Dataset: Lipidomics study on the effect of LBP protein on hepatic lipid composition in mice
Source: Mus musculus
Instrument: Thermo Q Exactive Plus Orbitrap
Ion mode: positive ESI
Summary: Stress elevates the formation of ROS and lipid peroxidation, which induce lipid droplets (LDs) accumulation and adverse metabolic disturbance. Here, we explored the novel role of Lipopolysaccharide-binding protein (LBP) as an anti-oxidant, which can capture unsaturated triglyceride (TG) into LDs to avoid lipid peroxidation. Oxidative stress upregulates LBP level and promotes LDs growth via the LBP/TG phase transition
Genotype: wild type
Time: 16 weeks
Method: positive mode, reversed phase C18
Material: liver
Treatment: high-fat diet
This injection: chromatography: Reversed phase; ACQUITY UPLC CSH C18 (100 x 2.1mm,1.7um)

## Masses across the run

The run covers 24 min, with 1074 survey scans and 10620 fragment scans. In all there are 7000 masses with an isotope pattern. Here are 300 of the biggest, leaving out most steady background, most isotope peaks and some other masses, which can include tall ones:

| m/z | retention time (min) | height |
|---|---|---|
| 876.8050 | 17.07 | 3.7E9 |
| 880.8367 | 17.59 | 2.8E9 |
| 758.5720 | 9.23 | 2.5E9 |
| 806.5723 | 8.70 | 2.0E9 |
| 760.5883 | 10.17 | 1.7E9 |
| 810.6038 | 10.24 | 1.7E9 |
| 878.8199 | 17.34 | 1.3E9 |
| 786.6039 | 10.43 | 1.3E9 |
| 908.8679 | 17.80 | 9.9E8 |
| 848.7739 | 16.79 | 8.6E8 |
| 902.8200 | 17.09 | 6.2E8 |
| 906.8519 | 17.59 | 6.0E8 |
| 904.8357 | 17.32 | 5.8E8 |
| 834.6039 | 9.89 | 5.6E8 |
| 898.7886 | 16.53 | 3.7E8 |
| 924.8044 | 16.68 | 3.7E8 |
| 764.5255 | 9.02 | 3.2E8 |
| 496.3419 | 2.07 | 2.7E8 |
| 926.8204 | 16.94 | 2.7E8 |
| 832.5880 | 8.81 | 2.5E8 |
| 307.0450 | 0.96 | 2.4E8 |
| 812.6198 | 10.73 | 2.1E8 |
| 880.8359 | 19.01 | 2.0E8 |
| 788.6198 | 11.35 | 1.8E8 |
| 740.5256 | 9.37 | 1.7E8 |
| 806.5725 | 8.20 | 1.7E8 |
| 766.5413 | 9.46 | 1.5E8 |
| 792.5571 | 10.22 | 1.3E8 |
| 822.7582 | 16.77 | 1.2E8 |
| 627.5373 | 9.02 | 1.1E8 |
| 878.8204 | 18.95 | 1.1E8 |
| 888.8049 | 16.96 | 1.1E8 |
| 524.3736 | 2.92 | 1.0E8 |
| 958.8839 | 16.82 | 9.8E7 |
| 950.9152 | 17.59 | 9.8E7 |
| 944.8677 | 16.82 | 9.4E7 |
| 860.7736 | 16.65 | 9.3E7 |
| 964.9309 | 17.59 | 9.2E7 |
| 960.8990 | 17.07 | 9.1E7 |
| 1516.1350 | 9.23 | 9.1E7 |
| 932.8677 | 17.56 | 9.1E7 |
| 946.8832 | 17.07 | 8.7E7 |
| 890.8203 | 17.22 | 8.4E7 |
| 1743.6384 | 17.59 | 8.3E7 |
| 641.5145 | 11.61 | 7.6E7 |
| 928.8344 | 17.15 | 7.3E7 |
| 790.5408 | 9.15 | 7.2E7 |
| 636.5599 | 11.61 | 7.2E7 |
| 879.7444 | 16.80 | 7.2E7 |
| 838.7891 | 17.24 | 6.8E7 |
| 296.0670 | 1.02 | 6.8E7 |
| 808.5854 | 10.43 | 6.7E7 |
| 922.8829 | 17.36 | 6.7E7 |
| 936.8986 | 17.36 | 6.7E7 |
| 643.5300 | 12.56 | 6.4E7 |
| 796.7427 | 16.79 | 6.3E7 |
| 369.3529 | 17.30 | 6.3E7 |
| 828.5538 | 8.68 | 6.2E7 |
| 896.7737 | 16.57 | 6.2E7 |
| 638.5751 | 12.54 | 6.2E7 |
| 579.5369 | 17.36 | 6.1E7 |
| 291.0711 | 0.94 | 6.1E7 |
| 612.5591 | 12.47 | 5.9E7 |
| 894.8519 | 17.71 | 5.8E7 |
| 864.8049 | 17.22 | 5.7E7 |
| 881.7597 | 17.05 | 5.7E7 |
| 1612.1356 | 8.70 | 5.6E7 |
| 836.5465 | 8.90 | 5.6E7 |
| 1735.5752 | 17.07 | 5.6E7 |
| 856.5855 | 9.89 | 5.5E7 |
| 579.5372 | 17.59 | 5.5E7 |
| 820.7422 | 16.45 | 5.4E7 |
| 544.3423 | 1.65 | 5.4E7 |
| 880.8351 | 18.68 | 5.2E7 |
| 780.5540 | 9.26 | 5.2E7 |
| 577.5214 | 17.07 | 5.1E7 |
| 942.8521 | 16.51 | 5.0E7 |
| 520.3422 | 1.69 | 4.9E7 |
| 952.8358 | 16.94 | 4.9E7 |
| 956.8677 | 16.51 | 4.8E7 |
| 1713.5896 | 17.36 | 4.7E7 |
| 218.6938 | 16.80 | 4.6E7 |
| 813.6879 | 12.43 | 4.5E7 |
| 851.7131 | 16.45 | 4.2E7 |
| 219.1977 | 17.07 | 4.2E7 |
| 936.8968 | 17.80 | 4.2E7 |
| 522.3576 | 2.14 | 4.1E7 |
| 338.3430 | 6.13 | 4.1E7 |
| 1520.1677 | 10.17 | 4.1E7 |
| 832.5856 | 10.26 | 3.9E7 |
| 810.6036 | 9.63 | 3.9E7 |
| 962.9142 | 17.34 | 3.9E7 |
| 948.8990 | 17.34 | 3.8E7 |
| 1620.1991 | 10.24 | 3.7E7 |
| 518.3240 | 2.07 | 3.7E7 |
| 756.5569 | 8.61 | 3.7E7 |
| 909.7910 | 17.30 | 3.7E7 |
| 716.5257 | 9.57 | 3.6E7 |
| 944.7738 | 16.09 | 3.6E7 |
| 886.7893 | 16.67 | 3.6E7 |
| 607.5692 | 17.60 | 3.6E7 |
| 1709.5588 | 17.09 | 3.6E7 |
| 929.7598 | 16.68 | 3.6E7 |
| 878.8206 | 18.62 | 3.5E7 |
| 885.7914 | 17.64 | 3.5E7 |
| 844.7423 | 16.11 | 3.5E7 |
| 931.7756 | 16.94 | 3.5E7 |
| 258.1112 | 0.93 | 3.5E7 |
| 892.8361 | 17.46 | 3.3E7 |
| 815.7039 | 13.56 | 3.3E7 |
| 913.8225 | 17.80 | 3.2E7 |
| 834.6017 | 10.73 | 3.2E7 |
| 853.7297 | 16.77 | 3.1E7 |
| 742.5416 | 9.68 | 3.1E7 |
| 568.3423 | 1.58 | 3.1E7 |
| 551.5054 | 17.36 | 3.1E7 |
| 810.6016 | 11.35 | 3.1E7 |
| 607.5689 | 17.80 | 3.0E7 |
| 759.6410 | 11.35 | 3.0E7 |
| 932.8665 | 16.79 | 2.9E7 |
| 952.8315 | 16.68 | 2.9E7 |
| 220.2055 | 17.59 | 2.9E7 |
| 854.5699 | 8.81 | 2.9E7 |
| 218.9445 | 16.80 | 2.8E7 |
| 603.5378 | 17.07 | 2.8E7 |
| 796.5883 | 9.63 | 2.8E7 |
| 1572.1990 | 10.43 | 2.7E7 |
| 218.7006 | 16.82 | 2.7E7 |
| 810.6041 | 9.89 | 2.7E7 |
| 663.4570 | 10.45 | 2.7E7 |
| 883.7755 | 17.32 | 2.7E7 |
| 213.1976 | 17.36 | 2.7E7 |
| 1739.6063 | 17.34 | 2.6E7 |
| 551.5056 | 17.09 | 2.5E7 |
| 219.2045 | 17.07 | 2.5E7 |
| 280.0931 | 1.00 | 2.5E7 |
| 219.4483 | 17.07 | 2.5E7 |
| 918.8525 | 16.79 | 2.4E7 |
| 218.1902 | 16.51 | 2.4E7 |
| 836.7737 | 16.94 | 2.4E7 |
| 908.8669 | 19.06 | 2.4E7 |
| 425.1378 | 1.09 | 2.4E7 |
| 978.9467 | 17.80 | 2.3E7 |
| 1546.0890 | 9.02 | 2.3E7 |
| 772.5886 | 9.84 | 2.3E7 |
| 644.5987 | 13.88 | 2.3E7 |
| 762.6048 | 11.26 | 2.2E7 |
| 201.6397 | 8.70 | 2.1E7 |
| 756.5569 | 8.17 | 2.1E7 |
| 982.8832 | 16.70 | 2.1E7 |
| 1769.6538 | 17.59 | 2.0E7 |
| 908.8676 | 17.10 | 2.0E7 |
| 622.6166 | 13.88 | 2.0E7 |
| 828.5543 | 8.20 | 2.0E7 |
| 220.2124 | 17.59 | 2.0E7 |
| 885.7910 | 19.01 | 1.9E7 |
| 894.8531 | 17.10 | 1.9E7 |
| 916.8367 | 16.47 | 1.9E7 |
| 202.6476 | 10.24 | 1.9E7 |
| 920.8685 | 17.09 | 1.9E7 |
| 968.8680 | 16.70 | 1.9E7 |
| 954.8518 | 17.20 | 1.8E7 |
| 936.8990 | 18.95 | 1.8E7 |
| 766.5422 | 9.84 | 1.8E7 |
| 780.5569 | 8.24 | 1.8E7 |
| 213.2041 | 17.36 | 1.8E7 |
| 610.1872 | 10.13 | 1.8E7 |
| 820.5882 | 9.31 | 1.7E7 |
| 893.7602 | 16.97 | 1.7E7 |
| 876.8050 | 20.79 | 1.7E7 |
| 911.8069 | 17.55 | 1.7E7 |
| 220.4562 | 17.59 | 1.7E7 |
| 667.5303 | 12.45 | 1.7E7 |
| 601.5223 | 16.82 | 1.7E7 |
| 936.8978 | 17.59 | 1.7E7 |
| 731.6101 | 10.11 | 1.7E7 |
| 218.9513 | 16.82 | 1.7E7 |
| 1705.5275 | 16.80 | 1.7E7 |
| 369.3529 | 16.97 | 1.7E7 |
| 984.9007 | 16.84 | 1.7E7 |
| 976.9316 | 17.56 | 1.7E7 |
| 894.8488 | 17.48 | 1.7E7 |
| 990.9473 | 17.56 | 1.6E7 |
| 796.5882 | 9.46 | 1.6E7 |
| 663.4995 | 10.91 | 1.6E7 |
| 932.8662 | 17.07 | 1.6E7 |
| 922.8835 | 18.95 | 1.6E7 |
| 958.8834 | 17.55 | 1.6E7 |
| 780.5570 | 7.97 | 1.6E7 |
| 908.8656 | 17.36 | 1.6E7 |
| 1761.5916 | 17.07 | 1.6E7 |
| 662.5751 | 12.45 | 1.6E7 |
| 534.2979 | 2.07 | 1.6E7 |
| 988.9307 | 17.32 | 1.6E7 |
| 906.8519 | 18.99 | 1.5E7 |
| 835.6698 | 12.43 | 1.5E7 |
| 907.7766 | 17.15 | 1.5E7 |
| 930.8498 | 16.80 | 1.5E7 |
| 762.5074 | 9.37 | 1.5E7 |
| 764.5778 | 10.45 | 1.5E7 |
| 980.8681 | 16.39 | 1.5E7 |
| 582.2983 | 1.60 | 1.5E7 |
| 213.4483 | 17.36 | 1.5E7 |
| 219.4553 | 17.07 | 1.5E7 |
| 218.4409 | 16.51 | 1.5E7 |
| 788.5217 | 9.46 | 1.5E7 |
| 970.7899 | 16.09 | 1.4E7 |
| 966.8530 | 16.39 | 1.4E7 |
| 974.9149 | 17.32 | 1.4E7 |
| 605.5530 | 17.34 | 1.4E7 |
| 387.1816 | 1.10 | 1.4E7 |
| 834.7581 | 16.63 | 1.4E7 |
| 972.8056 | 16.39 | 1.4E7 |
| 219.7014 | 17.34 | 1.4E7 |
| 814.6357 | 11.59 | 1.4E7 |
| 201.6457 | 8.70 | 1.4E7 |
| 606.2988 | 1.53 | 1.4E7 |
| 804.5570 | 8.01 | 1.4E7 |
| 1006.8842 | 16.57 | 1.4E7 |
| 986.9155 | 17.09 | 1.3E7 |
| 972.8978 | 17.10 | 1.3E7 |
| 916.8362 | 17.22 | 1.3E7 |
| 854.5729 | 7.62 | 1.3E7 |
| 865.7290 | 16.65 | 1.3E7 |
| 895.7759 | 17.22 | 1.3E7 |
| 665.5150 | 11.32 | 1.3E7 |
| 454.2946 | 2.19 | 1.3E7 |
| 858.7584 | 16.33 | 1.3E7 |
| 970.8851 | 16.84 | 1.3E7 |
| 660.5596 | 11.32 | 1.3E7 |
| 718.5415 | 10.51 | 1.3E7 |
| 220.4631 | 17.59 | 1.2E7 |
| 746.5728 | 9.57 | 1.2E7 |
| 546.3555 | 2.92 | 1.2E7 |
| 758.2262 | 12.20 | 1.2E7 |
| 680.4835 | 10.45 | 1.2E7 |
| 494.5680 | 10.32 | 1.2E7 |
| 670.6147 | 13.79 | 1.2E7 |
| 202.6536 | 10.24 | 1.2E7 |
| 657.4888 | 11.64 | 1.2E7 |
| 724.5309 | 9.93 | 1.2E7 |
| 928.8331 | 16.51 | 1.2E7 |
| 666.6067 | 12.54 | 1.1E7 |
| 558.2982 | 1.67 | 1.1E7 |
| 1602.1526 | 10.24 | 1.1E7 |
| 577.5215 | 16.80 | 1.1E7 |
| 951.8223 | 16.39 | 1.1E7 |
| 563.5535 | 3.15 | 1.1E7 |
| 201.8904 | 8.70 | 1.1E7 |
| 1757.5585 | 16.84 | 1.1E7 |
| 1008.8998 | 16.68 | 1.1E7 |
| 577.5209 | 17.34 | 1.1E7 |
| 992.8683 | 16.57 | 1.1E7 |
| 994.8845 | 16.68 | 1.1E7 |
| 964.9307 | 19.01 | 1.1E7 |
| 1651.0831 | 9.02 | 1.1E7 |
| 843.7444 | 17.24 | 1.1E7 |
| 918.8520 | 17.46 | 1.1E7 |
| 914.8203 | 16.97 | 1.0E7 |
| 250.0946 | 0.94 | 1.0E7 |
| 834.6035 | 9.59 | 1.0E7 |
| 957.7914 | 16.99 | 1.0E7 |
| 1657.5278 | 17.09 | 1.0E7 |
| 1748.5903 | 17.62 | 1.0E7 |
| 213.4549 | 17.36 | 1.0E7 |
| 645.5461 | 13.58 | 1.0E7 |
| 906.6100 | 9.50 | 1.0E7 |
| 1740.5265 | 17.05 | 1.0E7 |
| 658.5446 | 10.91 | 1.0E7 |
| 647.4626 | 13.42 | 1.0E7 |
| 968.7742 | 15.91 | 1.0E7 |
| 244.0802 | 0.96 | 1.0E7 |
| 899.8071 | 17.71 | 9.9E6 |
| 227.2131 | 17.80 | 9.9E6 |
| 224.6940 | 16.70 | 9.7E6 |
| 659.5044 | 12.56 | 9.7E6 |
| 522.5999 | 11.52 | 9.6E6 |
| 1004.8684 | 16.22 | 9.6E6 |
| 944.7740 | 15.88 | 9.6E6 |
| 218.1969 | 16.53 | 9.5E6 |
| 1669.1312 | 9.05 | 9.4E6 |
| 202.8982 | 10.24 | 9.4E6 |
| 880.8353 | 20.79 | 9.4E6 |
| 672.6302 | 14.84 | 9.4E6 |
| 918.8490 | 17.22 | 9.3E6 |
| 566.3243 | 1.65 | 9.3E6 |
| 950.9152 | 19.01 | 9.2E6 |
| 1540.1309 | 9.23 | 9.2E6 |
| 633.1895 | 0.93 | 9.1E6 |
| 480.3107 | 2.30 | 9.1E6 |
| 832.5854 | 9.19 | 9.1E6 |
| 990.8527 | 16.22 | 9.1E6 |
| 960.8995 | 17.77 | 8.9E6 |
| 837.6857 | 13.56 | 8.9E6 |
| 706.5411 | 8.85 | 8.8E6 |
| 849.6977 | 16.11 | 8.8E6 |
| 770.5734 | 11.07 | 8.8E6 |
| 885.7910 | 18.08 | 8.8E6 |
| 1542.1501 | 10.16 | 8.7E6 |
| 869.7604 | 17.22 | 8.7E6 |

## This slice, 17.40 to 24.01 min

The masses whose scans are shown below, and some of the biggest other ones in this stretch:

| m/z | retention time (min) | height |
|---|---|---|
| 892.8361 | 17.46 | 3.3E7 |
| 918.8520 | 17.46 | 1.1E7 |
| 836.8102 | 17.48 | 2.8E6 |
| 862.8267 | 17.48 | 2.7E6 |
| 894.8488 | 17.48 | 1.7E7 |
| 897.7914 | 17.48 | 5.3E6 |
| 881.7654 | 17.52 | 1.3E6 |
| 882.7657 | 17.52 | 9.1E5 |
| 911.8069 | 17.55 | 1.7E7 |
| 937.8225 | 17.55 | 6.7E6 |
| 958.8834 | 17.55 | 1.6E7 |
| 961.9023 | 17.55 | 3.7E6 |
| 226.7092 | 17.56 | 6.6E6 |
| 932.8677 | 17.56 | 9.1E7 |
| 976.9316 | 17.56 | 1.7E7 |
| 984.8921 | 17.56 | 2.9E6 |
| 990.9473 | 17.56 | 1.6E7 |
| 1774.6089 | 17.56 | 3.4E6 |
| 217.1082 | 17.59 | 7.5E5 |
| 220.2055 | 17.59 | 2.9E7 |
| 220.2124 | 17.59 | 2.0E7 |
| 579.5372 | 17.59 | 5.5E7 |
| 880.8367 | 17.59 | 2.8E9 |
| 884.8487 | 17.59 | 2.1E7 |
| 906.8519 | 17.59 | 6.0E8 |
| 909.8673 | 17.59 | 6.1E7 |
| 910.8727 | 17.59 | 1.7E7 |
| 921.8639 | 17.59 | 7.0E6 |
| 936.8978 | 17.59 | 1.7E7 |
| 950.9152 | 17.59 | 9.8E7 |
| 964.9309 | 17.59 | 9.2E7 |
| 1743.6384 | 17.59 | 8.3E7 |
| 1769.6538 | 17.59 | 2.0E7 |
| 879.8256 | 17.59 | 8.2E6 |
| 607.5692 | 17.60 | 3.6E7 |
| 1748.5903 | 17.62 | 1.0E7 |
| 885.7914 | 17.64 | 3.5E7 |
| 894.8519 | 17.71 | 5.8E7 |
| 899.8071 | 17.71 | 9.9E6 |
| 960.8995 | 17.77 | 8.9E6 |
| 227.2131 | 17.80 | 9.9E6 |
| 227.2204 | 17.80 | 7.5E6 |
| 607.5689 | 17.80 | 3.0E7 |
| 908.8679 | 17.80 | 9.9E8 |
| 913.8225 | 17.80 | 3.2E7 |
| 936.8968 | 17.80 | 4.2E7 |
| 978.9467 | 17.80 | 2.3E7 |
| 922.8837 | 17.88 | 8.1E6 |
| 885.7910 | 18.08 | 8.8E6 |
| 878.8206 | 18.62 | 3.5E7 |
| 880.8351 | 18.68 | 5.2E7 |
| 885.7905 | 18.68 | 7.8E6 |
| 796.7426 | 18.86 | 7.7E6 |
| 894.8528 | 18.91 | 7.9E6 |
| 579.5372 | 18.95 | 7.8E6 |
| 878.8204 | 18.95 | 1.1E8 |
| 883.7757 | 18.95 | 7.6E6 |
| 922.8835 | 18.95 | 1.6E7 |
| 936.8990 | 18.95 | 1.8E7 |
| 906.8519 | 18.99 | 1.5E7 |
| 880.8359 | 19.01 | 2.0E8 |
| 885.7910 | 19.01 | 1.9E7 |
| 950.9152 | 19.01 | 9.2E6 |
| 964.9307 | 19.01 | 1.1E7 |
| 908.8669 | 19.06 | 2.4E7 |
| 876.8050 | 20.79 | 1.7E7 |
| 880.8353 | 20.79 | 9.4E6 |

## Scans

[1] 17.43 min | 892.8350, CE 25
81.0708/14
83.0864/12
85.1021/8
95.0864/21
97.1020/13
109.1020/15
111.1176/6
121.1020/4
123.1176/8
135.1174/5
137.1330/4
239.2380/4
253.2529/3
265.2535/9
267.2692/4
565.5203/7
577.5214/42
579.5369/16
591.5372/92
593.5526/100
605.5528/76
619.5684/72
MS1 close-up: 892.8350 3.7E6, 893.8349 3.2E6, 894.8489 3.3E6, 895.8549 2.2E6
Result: triacylglycerol; TG 53:1; C56H106O6; [M+NH4]+.
Annotated peaks: 81.0708 = C6H9+; 83.0864 = C6H11+; 85.1021 = C6H13+; 95.0864 = C7H11+; 97.1020 = C7H13+; 109.1020 = C8H13+; 111.1176 = C8H15+; 121.1020 = C9H13+; 123.1176 = C9H15+; 135.1174 = C10H15+; 137.1330 = C10H17+; 239.2380 = C16H31O+

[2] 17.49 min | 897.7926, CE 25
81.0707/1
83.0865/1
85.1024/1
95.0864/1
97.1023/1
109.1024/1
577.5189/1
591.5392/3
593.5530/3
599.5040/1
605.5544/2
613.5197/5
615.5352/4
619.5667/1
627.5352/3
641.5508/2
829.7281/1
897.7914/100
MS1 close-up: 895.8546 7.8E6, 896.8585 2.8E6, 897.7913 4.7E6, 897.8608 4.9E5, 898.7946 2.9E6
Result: Appears at about the same time as scan 1, and the two masses fit one molecule, C56H106O6, as [M+NH4]+ there and [M+Na]+ here. The ion is then C56H106NaO6+.
Annotated peaks: 81.0707 = C6H9+; 83.0865 = C6H11+; 85.1024 = C6H13+; 95.0864 = C7H11+; 97.1023 = C7H13+; 109.1024 = C8H13+; 599.5040 = C37H68NaO4+; 613.5197 = C38H70NaO4+; 615.5352 = C38H72NaO4+; 619.5667 = C38H76NaO4+; 627.5352 = C39H72NaO4+; 641.5508 = C40H74NaO4+; 897.7914 = C56H106NaO6+ precursor

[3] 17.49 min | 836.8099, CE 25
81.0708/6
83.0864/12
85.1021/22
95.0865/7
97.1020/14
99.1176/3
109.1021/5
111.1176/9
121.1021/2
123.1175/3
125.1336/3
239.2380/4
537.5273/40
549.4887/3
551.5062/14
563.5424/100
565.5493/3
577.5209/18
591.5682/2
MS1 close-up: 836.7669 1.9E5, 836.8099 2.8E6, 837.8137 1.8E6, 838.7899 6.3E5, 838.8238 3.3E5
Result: Likely formula C53H102O5 ([M+NH4]+, ion C53H106NO5+). (p = 0.99). Likely class: Glycerolipids.
Annotated peaks: 81.0708 = C6H9+; 83.0864 = C6H11+; 85.1021 = C6H13+; 95.0865 = C7H11+; 97.1020 = C7H13+; 109.1021 = C8H13+; 111.1176 = C8H15+; 537.5273 = C35H69O3+; 551.5062 = C35H67O4+; 563.5424 = C37H71O3+

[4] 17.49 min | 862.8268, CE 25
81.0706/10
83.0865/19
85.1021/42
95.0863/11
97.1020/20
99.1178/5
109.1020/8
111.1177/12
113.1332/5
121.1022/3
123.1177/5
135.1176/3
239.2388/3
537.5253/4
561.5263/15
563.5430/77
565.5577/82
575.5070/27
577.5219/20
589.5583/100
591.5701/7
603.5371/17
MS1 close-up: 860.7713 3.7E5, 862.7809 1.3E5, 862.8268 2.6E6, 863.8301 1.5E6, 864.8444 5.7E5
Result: Best ion formula, uncertain: C55H108NO5+.
Annotated peaks: 81.0706 = C6H9+; 83.0865 = C6H11+; 85.1021 = C6H13+; 95.0863 = C7H11+; 97.1020 = C7H13+; 99.1178 = C7H15+; 109.1020 = C8H13+; 111.1177 = C8H15+; 113.1332 = C8H17+; 123.1177 = C9H15+; 563.5430 = C37H71O3+; 577.5219 = C37H69O4+; 589.5583 = C39H73O3+

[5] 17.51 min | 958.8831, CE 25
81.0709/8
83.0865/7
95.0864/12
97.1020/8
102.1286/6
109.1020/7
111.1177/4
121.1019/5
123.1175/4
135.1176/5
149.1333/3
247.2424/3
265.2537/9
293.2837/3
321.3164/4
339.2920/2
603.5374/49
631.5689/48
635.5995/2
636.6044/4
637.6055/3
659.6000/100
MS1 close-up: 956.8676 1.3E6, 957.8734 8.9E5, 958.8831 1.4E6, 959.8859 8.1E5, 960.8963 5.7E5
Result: Ion formula C61H116NO6+; adduct and structure open. (p = 1.00). Likely class: Glycerolipids.
Annotated peaks: 81.0709 = C6H9+; 83.0865 = C6H11+; 95.0864 = C7H11+; 97.1020 = C7H13+; 109.1020 = C8H13+; 111.1177 = C8H15+; 121.1019 = C9H13+; 123.1175 = C9H15+; 135.1176 = C10H15+; 603.5374 = C39H71O4+; 631.5689 = C41H75O4+

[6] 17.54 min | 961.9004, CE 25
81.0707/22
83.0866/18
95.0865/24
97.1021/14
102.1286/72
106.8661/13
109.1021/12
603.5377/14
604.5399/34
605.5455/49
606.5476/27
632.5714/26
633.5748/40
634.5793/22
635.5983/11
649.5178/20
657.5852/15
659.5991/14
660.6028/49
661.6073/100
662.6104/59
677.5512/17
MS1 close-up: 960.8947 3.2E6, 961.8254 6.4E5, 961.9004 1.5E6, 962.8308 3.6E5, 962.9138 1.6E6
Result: Best ion formula, uncertain: C61H118NO6+. The selected precursor is its M+1 isotope peak.

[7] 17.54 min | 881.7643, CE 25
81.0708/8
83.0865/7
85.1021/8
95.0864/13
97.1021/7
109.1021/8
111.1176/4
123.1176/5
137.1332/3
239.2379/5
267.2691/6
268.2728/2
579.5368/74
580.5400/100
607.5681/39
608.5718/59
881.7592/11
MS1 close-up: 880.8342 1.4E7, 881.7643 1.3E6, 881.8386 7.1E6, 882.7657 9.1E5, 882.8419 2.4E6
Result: Best ion formula, uncertain: C55H102NaO6+. This ion alone may not settle the call. The spectrum may be mixed.

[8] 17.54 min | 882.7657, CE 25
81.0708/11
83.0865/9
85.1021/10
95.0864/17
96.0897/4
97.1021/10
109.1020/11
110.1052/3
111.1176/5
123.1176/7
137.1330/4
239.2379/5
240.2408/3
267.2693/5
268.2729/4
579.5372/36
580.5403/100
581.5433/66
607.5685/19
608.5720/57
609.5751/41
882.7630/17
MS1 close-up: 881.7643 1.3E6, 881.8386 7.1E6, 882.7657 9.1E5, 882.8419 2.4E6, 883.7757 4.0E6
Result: Ion formula C55H102NaO6+; adduct and structure open. The selected precursor is its M+1 isotope peak. The spectrum may be mixed.

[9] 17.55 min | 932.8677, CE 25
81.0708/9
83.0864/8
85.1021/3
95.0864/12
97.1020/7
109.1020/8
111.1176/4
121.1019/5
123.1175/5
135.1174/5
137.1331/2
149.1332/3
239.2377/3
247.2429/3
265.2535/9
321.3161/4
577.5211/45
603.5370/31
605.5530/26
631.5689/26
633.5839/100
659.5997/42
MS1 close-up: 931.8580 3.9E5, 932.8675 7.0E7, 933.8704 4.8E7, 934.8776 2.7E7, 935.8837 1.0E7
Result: Lipid: TG 56:2 (C59H110O6, [M+NH4]+).
Annotated peaks: 81.0708 = C6H9+; 83.0864 = C6H11+; 95.0864 = C7H11+; 97.1020 = C7H13+; 109.1020 = C8H13+; 111.1176 = C8H15+; 121.1019 = C9H13+; 123.1175 = C9H15+; 135.1174 = C10H15+; 631.5689 = C41H75O4+

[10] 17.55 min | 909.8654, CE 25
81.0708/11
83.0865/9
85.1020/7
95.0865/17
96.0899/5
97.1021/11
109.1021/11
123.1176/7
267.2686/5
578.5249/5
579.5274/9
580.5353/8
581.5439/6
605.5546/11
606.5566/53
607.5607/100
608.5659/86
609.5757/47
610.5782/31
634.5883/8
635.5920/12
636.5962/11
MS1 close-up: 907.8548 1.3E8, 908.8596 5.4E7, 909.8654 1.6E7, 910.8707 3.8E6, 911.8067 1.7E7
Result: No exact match. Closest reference: TG 52:0 ([M+NH4]+ 880.8328), shifted by +29.0265 (+CH3N). Likely C56H109NO6, observed as [M+NH4]+. The scaffold is a hypothesis.
Annotated peaks: 95.0865 = C7H11+; 97.1021 = C7H13+; 109.1021 = C8H13+; 123.1176 = C9H15+; 580.5353 = C36H70NO4+; 608.5659 = C38H74NO4+

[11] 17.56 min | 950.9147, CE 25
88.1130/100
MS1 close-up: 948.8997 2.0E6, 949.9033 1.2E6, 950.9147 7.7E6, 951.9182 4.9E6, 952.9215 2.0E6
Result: Best ion formula, uncertain: C60H120NO6+. (p = 0.82)

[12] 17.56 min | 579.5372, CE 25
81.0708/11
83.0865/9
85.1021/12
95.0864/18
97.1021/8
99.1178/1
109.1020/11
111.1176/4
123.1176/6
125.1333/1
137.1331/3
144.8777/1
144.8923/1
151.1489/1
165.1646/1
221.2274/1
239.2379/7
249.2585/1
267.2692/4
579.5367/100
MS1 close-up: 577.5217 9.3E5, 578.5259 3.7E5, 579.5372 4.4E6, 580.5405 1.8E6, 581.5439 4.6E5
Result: Ion formula C37H71O4+; adduct and structure open. (p = 0.99). Likely class: Glycerolipids.
Annotated peaks: 81.0708 = C6H9+; 83.0865 = C6H11+; 85.1021 = C6H13+; 95.0864 = C7H11+; 97.1021 = C7H13+; 99.1178 = C7H15+; 109.1020 = C8H13+; 111.1176 = C8H15+; 123.1176 = C9H15+; 125.1333 = C9H17+; 137.1331 = C10H17+; 151.1489 = C11H19+; 165.1646 = C12H21+; 221.2274 = C16H29+; 579.5367 = C37H71O4+ precursor

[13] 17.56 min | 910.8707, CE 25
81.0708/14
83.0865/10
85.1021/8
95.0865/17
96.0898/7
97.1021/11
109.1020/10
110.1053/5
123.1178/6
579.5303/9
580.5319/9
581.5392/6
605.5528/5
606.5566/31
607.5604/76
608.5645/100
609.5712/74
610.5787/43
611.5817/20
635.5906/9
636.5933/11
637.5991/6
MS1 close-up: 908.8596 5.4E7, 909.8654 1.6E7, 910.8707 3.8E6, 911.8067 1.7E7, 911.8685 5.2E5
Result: Ion formula C57H114NO6+; adduct and structure open. The selected precursor is its M+2 isotope peak. (p = 0.91)

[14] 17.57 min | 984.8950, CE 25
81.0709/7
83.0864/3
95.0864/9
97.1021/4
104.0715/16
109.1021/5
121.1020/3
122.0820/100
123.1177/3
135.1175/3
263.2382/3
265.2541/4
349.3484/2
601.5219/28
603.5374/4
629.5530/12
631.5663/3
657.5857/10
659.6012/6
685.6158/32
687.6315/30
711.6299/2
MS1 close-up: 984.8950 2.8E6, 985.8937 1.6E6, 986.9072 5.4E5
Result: Ion formula C63H118NO6+; adduct and structure open. (p = 0.93). Likely class: Glycerolipids. A better scan would help confirm this.
Annotated peaks: 81.0709 = C6H9+; 95.0864 = C7H11+; 109.1021 = C8H13+; 601.5219 = C39H69O4+; 657.5857 = C43H77O4+; 659.6012 = C43H79O4+

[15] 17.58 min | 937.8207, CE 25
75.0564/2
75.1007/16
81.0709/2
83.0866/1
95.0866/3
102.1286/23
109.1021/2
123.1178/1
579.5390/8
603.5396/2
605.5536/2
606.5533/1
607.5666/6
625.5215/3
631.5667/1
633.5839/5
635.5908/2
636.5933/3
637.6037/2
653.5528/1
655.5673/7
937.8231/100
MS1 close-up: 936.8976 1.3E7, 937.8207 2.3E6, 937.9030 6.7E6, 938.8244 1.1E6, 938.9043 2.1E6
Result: Appears at about the same time as scan 9, and together they fit one molecule, C59H110O6, as [M+NH4]+ there and [M+Na]+ here. So this ion is probably C59H110NaO6+.

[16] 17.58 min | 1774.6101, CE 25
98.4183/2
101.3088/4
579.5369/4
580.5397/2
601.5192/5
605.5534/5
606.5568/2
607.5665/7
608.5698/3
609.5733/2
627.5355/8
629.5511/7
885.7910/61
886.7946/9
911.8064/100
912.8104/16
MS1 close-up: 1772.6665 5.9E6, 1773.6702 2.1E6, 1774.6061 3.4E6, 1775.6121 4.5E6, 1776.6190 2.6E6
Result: Best ion formula, uncertain: C114H213O12+. This ion alone may not settle the call. Much of the strong signal is not assigned to this ion.

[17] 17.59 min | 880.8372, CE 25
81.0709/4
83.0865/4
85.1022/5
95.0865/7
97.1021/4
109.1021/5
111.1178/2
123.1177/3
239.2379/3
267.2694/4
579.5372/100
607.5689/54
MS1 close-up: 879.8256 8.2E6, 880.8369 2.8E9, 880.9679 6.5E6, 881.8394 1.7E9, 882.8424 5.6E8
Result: [M+NH4]+ of TG 52:0, C55H106O6 (rule-based lipid annotation).
Annotated peaks: 85.1022 = C6H13+; 95.0865 = C7H11+; 97.1021 = C7H13+; 109.1021 = C8H13+; 607.5689 = C39H75O4+

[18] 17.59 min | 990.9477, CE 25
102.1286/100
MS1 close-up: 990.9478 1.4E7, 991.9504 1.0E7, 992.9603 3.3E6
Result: Best ion formula, uncertain: C63H124NO6+. (p = 0.57)

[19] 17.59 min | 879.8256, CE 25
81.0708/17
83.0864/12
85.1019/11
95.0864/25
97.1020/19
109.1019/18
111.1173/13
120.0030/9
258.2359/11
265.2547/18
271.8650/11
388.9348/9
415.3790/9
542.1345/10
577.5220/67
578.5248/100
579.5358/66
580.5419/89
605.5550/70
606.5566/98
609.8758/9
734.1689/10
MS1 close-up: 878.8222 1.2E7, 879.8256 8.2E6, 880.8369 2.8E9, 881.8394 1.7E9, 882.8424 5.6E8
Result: Ion formula C55H108NO6+; adduct and structure open. The selected precursor is its M+1 isotope peak.

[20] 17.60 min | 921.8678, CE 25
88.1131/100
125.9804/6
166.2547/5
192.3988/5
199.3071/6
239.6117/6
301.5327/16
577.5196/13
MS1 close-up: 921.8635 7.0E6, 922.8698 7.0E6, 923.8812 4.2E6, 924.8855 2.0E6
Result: Best ion formula, uncertain: C58H114NO6+. The selected precursor is its M+1 isotope peak. (p = 0.78)

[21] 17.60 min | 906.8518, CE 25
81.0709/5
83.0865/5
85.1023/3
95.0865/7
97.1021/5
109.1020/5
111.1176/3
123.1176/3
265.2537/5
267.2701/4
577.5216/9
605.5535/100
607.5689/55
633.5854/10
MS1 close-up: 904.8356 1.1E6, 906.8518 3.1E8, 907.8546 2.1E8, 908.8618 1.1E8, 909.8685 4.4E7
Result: triacylglycerol; TG 54:1; C57H108O6; [M+NH4]+.
Annotated peaks: 81.0709 = C6H9+; 83.0865 = C6H11+; 95.0865 = C7H11+; 97.1021 = C7H13+; 109.1020 = C8H13+; 605.5535 = C39H73O4+; 607.5689 = C39H75O4+; 633.5854 = C41H77O4+

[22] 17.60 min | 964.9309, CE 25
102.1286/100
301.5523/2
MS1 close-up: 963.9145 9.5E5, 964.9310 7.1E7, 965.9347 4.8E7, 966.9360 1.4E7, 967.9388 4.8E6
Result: Best ion formula, uncertain: C61H122NO6+. A better scan would help confirm this. (p = 0.84)

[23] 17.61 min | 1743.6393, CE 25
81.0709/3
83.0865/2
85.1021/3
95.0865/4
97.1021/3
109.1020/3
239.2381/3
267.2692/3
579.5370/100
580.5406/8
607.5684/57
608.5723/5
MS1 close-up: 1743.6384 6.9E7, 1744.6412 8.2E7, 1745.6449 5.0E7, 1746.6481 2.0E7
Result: Appears at about the same time as scan 17, and together they fit one molecule, C55H106O6, as [M+NH4]+ there and [2M+NH4]+ here. That would make the ion C110H216NO12+.

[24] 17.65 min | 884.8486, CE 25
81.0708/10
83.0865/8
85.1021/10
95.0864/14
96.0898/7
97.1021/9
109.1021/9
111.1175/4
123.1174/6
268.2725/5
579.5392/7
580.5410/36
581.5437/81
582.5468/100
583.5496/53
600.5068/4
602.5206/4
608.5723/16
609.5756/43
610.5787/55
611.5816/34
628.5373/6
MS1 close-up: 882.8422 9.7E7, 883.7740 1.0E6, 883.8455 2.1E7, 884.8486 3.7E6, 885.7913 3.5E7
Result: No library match. No confident formula. Low-mass fragments fit 123.1174 C9H15+, 109.1021 C8H13+, 97.1021 C7H13+, 95.0864 C7H11+, 85.1021 C6H13+, 83.0865 C6H11+, 81.0708 C6H9+.

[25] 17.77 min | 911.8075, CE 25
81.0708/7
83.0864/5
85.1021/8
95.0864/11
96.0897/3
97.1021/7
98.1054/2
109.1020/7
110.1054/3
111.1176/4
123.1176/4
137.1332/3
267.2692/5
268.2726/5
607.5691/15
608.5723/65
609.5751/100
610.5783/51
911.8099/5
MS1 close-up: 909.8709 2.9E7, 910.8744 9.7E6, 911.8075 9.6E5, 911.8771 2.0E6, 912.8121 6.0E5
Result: Best ion formula, uncertain: C57H108NaO6+. A better scan would help confirm this. The spectrum may be mixed.

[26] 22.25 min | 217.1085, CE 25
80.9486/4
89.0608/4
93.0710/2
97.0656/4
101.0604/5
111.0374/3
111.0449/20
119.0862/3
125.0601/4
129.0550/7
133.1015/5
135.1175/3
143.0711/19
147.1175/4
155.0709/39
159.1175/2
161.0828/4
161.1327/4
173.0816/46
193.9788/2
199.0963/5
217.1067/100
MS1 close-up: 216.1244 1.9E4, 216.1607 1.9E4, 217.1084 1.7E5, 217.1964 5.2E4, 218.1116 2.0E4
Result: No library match. No confident formula. Low-mass fragments fit 147.1175 C11H15+, 143.0711 C7H11O3+, 111.0449 C6H7O2+, 101.0604 C5H9O2+, 97.0656 C6H9O+, 93.0710 C7H9+, 89.0608 C4H9O2+.

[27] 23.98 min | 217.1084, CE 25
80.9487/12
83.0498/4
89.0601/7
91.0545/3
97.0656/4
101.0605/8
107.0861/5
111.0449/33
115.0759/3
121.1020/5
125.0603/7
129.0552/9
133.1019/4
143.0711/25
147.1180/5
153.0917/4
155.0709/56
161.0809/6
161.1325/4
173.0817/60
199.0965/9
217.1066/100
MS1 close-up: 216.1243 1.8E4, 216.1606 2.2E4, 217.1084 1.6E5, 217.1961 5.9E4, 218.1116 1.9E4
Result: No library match. No confident formula. Low-mass fragments fit 147.1180 C11H15+, 143.0711 C7H11O3+, 115.0759 C6H11O2+, 111.0449 C6H7O2+, 107.0861 C8H11+, 101.0605 C5H9O2+, 97.0656 C6H9O+, 89.0601 C4H9O2+, 83.0498 C5H7O+.

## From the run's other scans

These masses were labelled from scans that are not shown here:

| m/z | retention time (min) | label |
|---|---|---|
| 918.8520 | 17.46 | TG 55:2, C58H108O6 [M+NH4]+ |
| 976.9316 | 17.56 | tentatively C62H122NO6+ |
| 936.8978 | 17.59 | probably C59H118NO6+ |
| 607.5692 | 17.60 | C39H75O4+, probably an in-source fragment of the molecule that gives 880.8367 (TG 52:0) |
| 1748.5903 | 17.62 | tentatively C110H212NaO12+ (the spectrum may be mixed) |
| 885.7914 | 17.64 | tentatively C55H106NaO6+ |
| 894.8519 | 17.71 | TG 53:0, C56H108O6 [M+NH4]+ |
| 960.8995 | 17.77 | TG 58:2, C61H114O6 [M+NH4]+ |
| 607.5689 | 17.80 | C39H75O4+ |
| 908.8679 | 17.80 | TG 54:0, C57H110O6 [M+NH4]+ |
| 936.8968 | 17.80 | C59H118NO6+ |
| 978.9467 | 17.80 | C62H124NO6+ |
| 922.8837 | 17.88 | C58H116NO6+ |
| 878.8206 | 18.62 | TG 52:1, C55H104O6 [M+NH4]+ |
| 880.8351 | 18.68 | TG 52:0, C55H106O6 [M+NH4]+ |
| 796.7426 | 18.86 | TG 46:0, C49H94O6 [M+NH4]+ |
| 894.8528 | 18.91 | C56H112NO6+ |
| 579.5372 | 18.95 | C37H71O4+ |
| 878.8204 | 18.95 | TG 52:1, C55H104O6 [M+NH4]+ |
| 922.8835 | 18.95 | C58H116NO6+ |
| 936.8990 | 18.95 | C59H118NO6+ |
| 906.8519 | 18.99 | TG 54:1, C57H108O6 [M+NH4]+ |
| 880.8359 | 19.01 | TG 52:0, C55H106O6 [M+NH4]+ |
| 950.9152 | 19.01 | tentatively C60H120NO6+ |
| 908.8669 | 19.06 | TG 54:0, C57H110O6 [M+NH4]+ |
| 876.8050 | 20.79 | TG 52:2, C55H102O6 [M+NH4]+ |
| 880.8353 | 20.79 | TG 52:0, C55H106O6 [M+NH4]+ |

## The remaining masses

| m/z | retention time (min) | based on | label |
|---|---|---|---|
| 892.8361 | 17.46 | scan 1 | TG 53:1, C56H106O6 [M+NH4]+ |
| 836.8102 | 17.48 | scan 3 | probably C53H102O5 [M+NH4]+ |
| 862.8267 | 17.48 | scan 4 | tentatively C55H108NO5+ |
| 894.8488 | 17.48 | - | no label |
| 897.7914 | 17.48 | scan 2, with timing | probably [M+Na]+ of the molecule that gives 892.8361 (TG 53:1) |
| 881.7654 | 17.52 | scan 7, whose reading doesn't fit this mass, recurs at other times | no label (perhaps background, or a peak's tail) |
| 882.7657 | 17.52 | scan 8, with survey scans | probably an isotope peak of 881.7654 |
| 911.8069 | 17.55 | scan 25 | tentatively C57H108NaO6+ (the spectrum may be mixed) |
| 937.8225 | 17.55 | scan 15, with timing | probably [M+Na]+ of the molecule that gives 932.8677 (TG 56:2) |
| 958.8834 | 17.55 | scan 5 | C61H116NO6+ |
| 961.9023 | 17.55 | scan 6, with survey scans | probably an isotope peak of 960.8935 |
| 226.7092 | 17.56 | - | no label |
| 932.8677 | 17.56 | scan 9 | TG 56:2, C59H110O6 [M+NH4]+ |
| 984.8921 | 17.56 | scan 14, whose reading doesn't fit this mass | no label |
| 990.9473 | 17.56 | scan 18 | tentatively C63H124NO6+ |
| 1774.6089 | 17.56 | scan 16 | tentatively C114H213O12+ (the spectrum may be mixed) |
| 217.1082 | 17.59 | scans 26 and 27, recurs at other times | no label (perhaps background, or a peak's tail) |
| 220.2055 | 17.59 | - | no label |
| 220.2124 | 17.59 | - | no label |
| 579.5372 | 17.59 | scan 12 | C37H71O4+ |
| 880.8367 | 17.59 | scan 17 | TG 52:0, C55H106O6 [M+NH4]+ |
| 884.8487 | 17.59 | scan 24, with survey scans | probably an isotope peak of 880.8367 |
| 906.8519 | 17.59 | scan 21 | TG 54:1, C57H108O6 [M+NH4]+ |
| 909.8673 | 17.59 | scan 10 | probably C56H109NO6 [M+NH4]+ |
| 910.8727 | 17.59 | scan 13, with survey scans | probably an isotope peak of 906.8519 |
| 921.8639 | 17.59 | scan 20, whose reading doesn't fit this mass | no label |
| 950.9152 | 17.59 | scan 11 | tentatively C60H120NO6+ |
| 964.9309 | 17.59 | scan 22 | tentatively C61H122NO6+ |
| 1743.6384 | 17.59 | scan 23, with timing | probably [2M+NH4]+ of the molecule that gives 880.8367 (TG 52:0) |
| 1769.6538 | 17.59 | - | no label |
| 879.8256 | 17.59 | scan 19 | perhaps an isotope peak of C55H108NO6+ |
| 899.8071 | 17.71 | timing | probably [M+Na]+ of the molecule that gives 894.8519 (TG 53:0) |
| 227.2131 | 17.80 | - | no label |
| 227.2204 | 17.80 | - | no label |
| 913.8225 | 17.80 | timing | probably [M+Na]+ of the molecule that gives 908.8679 (TG 54:0) |
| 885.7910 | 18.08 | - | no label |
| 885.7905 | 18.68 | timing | probably [M+Na]+ of the molecule that gives 880.8351 (TG 52:0) |
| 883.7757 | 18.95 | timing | probably [M+Na]+ of the molecule that gives 878.8204 (TG 52:1) |
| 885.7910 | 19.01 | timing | probably [M+Na]+ of the molecule that gives 880.8359 (TG 52:0) |
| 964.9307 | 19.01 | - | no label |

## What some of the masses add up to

- At 17.46 min, 2 masses probably come from one molecule, TG 53:1 (C56H106O6): 892.8361 [M+NH4]+ and 897.7914 [M+Na]+.
- At 17.56 min, 2 masses probably come from one molecule, TG 56:2 (C59H110O6): 932.8677 [M+NH4]+ and 937.8225 [M+Na]+.
- At 17.59 min, 3 masses probably come from one molecule, TG 52:0 (C55H106O6): 880.8367 [M+NH4]+, 1743.6384 [2M+NH4]+ and 607.5692 fragment.
- At 17.71 min, 2 masses probably come from one molecule, TG 53:0 (C56H108O6): 894.8519 [M+NH4]+ and 899.8071 [M+Na]+.
- At 17.80 min, 2 masses probably come from one molecule, TG 54:0 (C57H110O6): 908.8679 [M+NH4]+ and 913.8225 [M+Na]+.
- At 18.68 min, 2 masses probably come from one molecule, TG 52:0 (C55H106O6): 880.8351 [M+NH4]+ and 885.7905 [M+Na]+.
- At 18.95 min, 2 masses probably come from one molecule, TG 52:1 (C55H104O6): 878.8204 [M+NH4]+ and 883.7757 [M+Na]+.
- At 19.01 min, 2 masses probably come from one molecule, TG 52:0 (C55H106O6): 880.8359 [M+NH4]+ and 885.7910 [M+Na]+.